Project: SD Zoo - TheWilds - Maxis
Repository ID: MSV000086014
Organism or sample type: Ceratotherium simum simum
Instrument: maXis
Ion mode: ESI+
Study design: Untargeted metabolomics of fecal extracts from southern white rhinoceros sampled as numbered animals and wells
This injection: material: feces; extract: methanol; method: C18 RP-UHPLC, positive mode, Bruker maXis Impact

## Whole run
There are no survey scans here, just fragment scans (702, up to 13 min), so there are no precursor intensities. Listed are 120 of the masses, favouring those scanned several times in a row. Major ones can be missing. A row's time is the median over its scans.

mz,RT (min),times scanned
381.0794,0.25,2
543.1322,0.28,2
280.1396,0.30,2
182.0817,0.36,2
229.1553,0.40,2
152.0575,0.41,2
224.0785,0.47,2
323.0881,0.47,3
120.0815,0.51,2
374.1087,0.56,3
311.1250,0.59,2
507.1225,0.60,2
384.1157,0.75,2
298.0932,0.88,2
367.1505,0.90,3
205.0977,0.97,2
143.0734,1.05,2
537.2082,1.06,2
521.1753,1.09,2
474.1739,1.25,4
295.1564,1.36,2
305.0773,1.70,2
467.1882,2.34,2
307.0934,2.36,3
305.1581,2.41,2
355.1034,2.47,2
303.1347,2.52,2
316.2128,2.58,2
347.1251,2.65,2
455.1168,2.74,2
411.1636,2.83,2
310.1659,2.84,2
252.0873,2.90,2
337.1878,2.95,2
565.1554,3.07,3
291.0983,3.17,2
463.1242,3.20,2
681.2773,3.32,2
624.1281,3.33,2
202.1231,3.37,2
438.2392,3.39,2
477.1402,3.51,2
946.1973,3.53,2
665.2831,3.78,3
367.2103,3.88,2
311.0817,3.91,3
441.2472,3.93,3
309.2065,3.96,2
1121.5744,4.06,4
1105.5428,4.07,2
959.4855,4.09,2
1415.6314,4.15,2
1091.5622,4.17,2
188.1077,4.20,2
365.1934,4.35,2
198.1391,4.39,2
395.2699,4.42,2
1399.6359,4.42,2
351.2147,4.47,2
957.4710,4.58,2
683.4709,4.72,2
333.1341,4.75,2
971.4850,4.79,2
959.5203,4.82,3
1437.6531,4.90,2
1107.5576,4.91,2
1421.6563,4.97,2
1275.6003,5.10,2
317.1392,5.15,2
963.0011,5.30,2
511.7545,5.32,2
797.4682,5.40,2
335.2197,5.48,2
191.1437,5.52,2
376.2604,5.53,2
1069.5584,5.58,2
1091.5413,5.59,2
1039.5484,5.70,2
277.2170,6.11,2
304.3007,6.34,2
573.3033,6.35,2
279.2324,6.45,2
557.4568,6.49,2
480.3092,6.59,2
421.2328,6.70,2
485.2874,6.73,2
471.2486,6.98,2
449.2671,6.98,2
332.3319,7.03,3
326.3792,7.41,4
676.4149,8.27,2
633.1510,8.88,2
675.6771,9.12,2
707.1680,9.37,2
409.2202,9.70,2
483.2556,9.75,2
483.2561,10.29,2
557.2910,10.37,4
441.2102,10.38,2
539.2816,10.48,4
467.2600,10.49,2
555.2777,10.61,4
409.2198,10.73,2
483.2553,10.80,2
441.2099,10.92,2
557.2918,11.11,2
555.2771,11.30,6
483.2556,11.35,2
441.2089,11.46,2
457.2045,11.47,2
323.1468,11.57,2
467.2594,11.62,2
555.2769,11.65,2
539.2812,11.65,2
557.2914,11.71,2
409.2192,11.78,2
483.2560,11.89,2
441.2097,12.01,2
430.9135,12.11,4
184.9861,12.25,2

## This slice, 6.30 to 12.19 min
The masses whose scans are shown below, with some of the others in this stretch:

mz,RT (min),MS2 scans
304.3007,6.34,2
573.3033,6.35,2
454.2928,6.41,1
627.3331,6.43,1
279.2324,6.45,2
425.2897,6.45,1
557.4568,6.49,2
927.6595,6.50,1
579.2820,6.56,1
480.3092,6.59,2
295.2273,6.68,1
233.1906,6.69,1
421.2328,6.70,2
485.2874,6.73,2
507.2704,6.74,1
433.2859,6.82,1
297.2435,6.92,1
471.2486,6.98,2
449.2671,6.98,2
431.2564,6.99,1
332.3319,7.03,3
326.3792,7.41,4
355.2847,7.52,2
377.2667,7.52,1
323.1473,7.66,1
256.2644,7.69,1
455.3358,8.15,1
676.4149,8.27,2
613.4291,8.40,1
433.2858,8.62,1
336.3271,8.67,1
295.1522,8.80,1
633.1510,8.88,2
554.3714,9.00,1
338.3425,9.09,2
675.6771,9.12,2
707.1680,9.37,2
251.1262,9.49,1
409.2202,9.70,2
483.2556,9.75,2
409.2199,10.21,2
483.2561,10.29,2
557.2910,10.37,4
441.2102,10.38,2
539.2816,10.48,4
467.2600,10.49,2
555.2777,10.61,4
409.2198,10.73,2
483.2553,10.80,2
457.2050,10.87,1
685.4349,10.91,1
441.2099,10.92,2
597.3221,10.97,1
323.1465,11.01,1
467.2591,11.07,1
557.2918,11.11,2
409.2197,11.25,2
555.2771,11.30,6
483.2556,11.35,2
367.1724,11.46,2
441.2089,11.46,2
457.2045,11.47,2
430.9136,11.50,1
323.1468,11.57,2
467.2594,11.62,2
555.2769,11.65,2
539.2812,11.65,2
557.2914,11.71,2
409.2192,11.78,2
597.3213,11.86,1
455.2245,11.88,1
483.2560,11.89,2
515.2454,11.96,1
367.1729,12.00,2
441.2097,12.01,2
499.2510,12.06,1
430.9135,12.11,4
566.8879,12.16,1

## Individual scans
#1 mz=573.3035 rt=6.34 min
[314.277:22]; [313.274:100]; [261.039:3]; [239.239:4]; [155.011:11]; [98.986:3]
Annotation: Probably LPI 16:0, C25H49O12P, as [M+H]+. Estimated probability 0.89.
Peak assignments:
- 155.011 C3H8O5P+
- 313.274 C19H37O3+

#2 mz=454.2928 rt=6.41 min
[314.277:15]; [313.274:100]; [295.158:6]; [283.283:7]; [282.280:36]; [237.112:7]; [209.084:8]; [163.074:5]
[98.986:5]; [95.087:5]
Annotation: [M+H]+ of LPE 16:0, C21H44NO7P (rule-based lipid annotation). Branching and the place of the chain on the backbone are not determined.
Peak assignments:
- 237.112 C13H17O4+
- 282.280 C18H36NO+
- 313.274 C19H37O3+

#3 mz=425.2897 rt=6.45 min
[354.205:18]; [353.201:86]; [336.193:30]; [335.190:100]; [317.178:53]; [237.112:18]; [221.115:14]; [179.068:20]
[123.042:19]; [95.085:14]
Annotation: No formula scored well. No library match.

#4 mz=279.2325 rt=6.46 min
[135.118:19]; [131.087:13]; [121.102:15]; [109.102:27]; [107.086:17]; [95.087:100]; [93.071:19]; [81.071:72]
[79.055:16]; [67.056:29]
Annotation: Composition C18H31O2+; not identified further. Estimated probability 1.00. Class: Fatty Acyls.
Peak assignments:
- 79.055 C6H7+
- 81.071 C6H9+
- 93.071 C7H9+
- 95.087 C7H11+
- 107.086 C8H11+
- 109.102 C8H13+
- 121.102 C9H13+
- 131.087 C10H11+
- 135.118 C10H15+

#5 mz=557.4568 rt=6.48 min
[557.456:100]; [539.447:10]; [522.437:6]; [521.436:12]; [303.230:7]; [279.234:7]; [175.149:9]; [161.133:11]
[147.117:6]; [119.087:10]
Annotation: Best ion formula, uncertain: C36H61O4+. Estimated probability 0.81.
Peak assignments:
- 119.087 C9H11+
- 147.117 C11H15+
- 161.133 C12H17+
- 175.149 C13H19+
- 279.234 C18H31O2+
- 521.436 C36H57O2+ (2 H2O lost)
- 539.447 C36H59O3+ (H2O lost)
- 557.456 C36H61O4+ precursor

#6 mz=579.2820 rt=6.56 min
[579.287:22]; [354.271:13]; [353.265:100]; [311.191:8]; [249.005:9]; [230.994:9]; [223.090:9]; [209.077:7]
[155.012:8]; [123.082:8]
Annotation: Composition C25H48NaO11S+; not identified further. This scan alone may not settle the call.

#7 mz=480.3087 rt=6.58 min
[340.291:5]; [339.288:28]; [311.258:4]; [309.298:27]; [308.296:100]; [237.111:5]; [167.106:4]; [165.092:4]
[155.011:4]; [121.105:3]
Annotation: Probably LPE 18:1, C23H46NO7P, as [M+H]+. Estimated probability 0.81.
Peak assignments:
- 308.296 C20H38NO+

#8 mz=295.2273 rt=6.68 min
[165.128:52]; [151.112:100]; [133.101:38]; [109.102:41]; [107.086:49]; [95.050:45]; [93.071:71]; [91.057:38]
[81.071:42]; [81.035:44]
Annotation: A weak lead: FA 18:3;O, C18H30O3, [M+H]+. Estimated probability 0.70.
Peak assignments:
- 81.035 C5H5O+
- 81.071 C6H9+
- 93.071 C7H9+
- 95.050 C6H7O+
- 107.086 C8H11+
- 109.102 C8H13+
- 133.101 C10H13+
- 151.112 C10H15O+
- 165.128 C11H17O+

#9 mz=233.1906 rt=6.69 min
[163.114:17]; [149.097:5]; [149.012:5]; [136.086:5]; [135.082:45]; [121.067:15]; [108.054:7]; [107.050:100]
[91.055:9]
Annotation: Composition C16H25O+; not identified further. Estimated probability 1.00.
Peak assignments:
- 91.055 C7H7+
- 107.050 C7H7O+
- 135.082 C9H11O+ (C7H14 lost)
- 149.097 C10H13O+ (C6H12 lost)
- 163.114 C11H15O+ (C5H10 lost)

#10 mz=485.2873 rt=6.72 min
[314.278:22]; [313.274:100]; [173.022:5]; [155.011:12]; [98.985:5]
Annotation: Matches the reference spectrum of LPG 16:0: C22H45O9P, ion [M+H]+. Compound class: lysophosphatidylglycerol.
Peak assignments:
- 155.011 C3H8O5P+
- 173.022 C3H10O6P+
- 313.274 C19H37O3+

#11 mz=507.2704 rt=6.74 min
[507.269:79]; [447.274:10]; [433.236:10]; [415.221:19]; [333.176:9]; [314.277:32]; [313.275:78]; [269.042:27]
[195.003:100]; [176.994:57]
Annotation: Appears at about the same time as scan 10, and the two masses fit one molecule, C22H45O9P, as [M+H]+ there and [M+Na]+ here. Probably LPG 16:0, C22H45O9P, as [M+Na]+. Estimated probability 0.88.
Peak assignments:
- 176.994 C3H7NaO5P+
- 195.003 C3H9NaO6P+
- 313.275 C19H37O3+
- 447.274 C19H44O9P+ (C3HNa lost)
- 507.269 C22H45NaO9P+ precursor

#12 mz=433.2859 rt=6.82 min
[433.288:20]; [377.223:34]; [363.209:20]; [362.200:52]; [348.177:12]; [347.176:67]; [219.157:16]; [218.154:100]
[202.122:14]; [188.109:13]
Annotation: Best ion formula, uncertain: C28H37N2O2+. Estimated probability 0.70.
Peak assignments:
- 188.109 C12H14NO+
- 218.154 C14H20NO+
- 347.176 C22H23N2O2+ (C6H14 lost)
- 362.200 C23H26N2O2+•
- 363.209 C23H27N2O2+ (C5H10 lost)
- 377.223 C24H29N2O2+ (C4H8 lost)
- 433.288 C28H37N2O2+ precursor

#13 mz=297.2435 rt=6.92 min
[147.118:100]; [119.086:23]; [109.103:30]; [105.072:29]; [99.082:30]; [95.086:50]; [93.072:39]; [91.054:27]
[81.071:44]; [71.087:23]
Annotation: Low-mass fragments fit 95.086 C7H11+, 91.054 C7H7+, 71.087 C5H11+. Commonly read as 91.054 (benzyl or tropylium), though other structures fit. No formula scored well. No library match.

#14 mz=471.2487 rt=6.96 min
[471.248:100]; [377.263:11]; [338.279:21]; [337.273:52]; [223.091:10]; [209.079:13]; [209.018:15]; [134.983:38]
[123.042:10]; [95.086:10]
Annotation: Tentatively CCCCCC=CCC=CCCCCCCCC(=O)OCC(O)COP(=O)(O)OC or a related isomer (C22H41O7P, [M+Na]+). Estimated probability 0.52. Class: Glycerophospholipids. This ion alone may not settle the call.
Peak assignments:
- 95.086 C7H11+
- 123.042 C5H8NaO2+
- 134.983 CH5NaO4P+
- 209.079 C9H14NaO4+
- 337.273 C19H38NaO3+
- 471.248 C22H41NaO7P+ precursor

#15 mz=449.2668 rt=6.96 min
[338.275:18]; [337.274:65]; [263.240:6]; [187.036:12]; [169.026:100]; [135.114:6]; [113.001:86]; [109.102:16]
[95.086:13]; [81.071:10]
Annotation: Elutes with scan 14, and the two masses fit one molecule, C22H41O7P, as [M+Na]+ there and [M+H]+ here. That would make the ion C22H42O7P+.
Possible structures for C22H41O7P [M+H]+ (probability):
- 44% CCCCCC=CCC=CCCCCCCCC(=O)OCC(O)COP(=O)(O)OC
- 5% CCCCCC=CCC=CCCCCCCCC(=O)OC(CO)COP(=O)(O)OC (in silico)
- 51% none of these
Peak assignments:
- 95.086 C7H11+
- 109.102 C8H13+
- 113.001 CH6O4P+
- 169.026 C4H10O5P+
- 263.240 C18H31O+
- 337.274 C21H37O3+

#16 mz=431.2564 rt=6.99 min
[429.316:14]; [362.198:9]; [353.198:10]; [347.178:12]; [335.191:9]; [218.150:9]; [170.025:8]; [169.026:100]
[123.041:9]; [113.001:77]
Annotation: Composition C22H40O6P+; not identified further. This ion alone may not settle the call. Estimated probability 0.90.
Peak assignments:
- 113.001 CH6O4P+
- 169.026 C4H10O5P+
- 347.178 C20H28O3P+

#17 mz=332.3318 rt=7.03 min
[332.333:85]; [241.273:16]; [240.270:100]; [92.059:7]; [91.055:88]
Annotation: [M]+ of C23H42N: Benzyl-dimethyl-tetradecylammonium, CCCCCCCCCCCCCC[N+](C)(C)Cc1ccccc1, or an isomer much like it. Estimated probability 0.97. Class: Benzene and substituted derivatives.
Peak assignments:
- 91.055 C7H7+
- 240.270 C16H34N+ (C7H8 lost)
- 332.333 C23H42N+ precursor

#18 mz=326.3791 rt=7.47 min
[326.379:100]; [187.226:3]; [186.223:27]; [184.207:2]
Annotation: [M]+ of C22H48N: Didecyl-dimethylammonium, CCCCCCCCCC[N+](C)(C)CCCCCCCCCC, or an isomer much like it. Estimated probability 0.96. Class: Organonitrogen compounds.
Peak assignments:
- 184.207 C12H26N+
- 186.223 C12H28N+
- 326.379 C22H48N+ precursor

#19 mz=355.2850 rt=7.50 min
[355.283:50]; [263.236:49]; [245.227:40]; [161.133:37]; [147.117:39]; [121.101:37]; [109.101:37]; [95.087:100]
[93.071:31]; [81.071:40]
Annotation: Low-mass fragments fit 147.117 C11H15+, 121.101 C9H13+, 95.087 C7H11+, 93.071 C7H9+, 81.071 C6H9+. No formula scored well. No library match.

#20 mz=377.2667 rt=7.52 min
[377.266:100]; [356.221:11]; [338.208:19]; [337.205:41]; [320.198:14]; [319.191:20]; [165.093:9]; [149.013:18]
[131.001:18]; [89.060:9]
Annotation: Best ion formula, uncertain: C21H38NaO4+.

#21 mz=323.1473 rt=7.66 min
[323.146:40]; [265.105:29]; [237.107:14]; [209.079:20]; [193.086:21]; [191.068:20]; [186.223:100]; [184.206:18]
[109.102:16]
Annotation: Best ion formula, uncertain: C15H24NaO6+. This spectrum alone may not be enough to confirm it.

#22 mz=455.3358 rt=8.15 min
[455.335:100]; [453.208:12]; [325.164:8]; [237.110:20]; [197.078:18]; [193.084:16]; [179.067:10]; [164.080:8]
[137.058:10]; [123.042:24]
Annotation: Best ion formula, uncertain: C24H48NaO6+. Estimated probability 0.68.
Peak assignments:
- 123.042 C5H8NaO2+
- 137.058 C6H10NaO2+
- 197.078 C8H14NaO4+
- 455.335 C24H48NaO6+ precursor

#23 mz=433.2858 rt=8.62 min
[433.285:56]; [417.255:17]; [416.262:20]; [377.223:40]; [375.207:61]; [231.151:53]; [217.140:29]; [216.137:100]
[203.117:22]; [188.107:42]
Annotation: Precursor loses NH3 to 416.262, C4H8 to 377.223. Candidate ion formulas, none certain: C20H41N4O4S+, score 0.33. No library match.

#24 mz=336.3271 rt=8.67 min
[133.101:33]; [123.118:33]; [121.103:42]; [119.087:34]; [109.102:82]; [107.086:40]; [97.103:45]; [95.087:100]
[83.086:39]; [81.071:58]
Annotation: Ion C22H42NO+, likely [M+H]+ of C22H41NO; structure open. Estimated probability 0.93.
Peak assignments:
- 81.071 C6H9+
- 83.086 C6H11+
- 95.087 C7H11+
- 107.086 C8H11+
- 109.102 C8H13+
- 119.087 C9H11+
- 123.118 C9H15+

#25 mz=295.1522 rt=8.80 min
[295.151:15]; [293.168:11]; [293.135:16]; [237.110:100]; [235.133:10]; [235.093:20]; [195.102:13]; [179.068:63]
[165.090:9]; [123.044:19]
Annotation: Best ion formula, uncertain: C14H24NaO5+. This ion alone may not settle the call. Estimated probability 0.70.
Peak assignments:
- 165.090 C8H14NaO2+
- 179.068 C8H12NaO3+
- 195.102 C11H15O3+
- 237.110 C11H18NaO4+ (C3H6O lost)
- 295.151 C14H24NaO5+ precursor

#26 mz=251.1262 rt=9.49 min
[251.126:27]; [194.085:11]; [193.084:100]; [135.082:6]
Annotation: Composition C12H20NaO4+; not identified further. Estimated probability 0.91.
Peak assignments:
- 193.084 C9H14NaO3+ (C3H6O lost)
- 251.126 C12H20NaO4+ precursor

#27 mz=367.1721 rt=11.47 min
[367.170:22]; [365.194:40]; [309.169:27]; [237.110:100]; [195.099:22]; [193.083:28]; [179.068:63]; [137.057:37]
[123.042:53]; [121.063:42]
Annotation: Ion C17H28NaO7+, likely [M+Na]+ of C17H28O7; structure open. This scan alone may not settle the call. Estimated probability 0.74.
Peak assignments:
- 121.063 C6H10NaO+
- 123.042 C5H8NaO2+
- 137.057 C6H10NaO2+
- 179.068 C8H12NaO3+
- 195.099 C9H16NaO3+
- 237.110 C11H18NaO4+
- 309.169 C15H26NaO5+ (C2H2O2 lost)

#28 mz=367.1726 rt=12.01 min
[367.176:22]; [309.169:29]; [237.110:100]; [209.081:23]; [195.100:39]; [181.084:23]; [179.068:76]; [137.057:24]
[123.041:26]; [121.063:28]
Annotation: Ion C17H28NaO7+, likely [M+Na]+ of C17H28O7; structure open. This scan alone may not settle the call. Estimated probability 0.76.
Peak assignments:
- 121.063 C6H10NaO+
- 123.041 C5H8NaO2+
- 181.084 C8H14NaO3+
- 195.100 C9H16NaO3+
- 209.081 C9H14NaO4+
- 237.110 C11H18NaO4+
- 309.169 C15H26NaO5+ (C2H2O2 lost)
- 367.176 C17H28NaO7+ precursor

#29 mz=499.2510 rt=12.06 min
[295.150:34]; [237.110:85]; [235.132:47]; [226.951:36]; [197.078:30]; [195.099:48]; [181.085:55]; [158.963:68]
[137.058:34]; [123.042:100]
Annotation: Best ion formula, uncertain: C23H40NaO10+. This scan alone may not settle the call. Estimated probability 0.71.
Peak assignments:
- 123.042 C5H8NaO2+
- 137.058 C6H10NaO2+
- 181.085 C8H14NaO3+
- 195.099 C9H16NaO3+
- 235.132 C12H20NaO3+
- 237.110 C11H18NaO4+

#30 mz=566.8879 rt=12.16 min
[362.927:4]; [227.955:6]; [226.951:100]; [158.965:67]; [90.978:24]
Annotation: Likely salt cluster ion. Estimated probability 0.80.

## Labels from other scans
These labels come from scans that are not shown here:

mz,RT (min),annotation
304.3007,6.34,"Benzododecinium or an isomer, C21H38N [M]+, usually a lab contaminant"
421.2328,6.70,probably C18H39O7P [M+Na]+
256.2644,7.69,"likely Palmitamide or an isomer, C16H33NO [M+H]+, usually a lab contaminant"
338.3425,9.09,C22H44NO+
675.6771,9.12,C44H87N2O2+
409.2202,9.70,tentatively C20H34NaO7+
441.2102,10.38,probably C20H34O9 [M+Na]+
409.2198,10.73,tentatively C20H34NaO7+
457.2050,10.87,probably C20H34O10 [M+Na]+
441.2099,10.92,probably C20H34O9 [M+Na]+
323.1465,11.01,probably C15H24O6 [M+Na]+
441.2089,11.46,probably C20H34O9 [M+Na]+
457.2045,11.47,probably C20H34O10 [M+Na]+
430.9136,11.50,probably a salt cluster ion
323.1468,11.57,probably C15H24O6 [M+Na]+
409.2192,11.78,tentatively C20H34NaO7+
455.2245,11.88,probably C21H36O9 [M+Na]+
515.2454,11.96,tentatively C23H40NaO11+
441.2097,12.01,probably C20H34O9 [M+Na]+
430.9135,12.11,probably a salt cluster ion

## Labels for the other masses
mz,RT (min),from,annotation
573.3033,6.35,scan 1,"likely LPI 16:0, C25H49O12P [M+H]+"
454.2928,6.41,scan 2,"LPE 16:0, C21H44NO7P [M+H]+"
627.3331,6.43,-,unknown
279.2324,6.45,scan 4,C18H31O2+
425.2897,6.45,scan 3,unknown
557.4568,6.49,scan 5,tentatively C36H61O4+
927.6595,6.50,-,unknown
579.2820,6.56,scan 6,probably C25H48NaO11S+
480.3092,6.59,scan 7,"likely LPE 18:1, C23H46NO7P [M+H]+"
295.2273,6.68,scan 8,"tentatively FA 18:3;O, C18H30O3 [M+H]+"
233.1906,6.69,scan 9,C16H25O+
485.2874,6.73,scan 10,"putatively LPG 16:0, C22H45O9P [M+H]+"
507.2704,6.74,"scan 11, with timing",probably [M+Na]+ of the molecule that gives 485.2874 (putatively LPG 16:0)
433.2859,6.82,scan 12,tentatively C28H37N2O2+
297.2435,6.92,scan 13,unknown
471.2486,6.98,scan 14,"tentatively CCCCCC=CCC=CCCCCCCCC(=O)OCC(O)COP(=O)(O)OC or an isomer, C22H41O7P [M+Na]+"
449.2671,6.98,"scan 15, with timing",probably [M+H]+ of the molecule that gives 471.2486 (tentatively CCCCCC=CCC=CCCCCCCCC(=O)OCC(O)COP(=O)(O)OC or an isomer)
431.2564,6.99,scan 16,probably C22H40O6P+
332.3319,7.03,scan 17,"Benzyl-dimethyl-tetradecylammonium or an isomer, C23H42N [M]+, usually a lab contaminant"
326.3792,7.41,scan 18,"Didecyl-dimethylammonium or an isomer, C22H48N [M]+, usually a lab contaminant"
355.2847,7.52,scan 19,unknown
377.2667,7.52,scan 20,tentatively C21H38NaO4+
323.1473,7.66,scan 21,tentatively C15H24NaO6+
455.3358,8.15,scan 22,tentatively C24H48NaO6+
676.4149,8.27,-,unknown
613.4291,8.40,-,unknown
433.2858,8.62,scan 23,unknown
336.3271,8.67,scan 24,probably C22H41NO [M+H]+
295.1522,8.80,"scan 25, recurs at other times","tentatively C14H24NaO5+ (perhaps background, or a peak's tail)"
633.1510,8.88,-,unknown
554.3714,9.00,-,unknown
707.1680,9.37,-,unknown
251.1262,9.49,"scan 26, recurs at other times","C12H20NaO4+ (perhaps background, or a peak's tail)"
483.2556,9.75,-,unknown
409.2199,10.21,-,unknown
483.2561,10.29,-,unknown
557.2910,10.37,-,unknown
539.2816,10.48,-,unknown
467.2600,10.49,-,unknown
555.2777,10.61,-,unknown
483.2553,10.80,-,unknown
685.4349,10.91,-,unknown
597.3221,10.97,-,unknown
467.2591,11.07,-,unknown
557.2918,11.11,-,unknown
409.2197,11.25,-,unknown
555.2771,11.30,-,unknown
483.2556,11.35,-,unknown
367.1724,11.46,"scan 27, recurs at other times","probably C17H28O7 [M+Na]+ (perhaps background, or a peak's tail)"
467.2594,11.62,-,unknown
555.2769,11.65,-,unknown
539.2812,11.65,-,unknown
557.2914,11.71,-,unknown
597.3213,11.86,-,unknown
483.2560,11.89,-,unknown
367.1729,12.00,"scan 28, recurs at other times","probably C17H28O7 [M+Na]+ (perhaps background, or a peak's tail)"
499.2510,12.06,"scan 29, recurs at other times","tentatively C23H40NaO10+ (perhaps background, or a peak's tail)"
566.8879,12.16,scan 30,probably a salt cluster ion

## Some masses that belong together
- At 6.73 min, 2 masses probably come from one molecule, putatively LPG 16:0 (C22H45O9P): 485.2874 [M+H]+ and 507.2704 [M+Na]+.
- At 6.98 min, 2 masses probably come from one molecule, tentatively CCCCCC=CCC=CCCCCCCCC(=O)OCC(O)COP(=O)(O)OC or an isomer (C22H41O7P): 471.2486 [M+Na]+ and 449.2671 [M+H]+.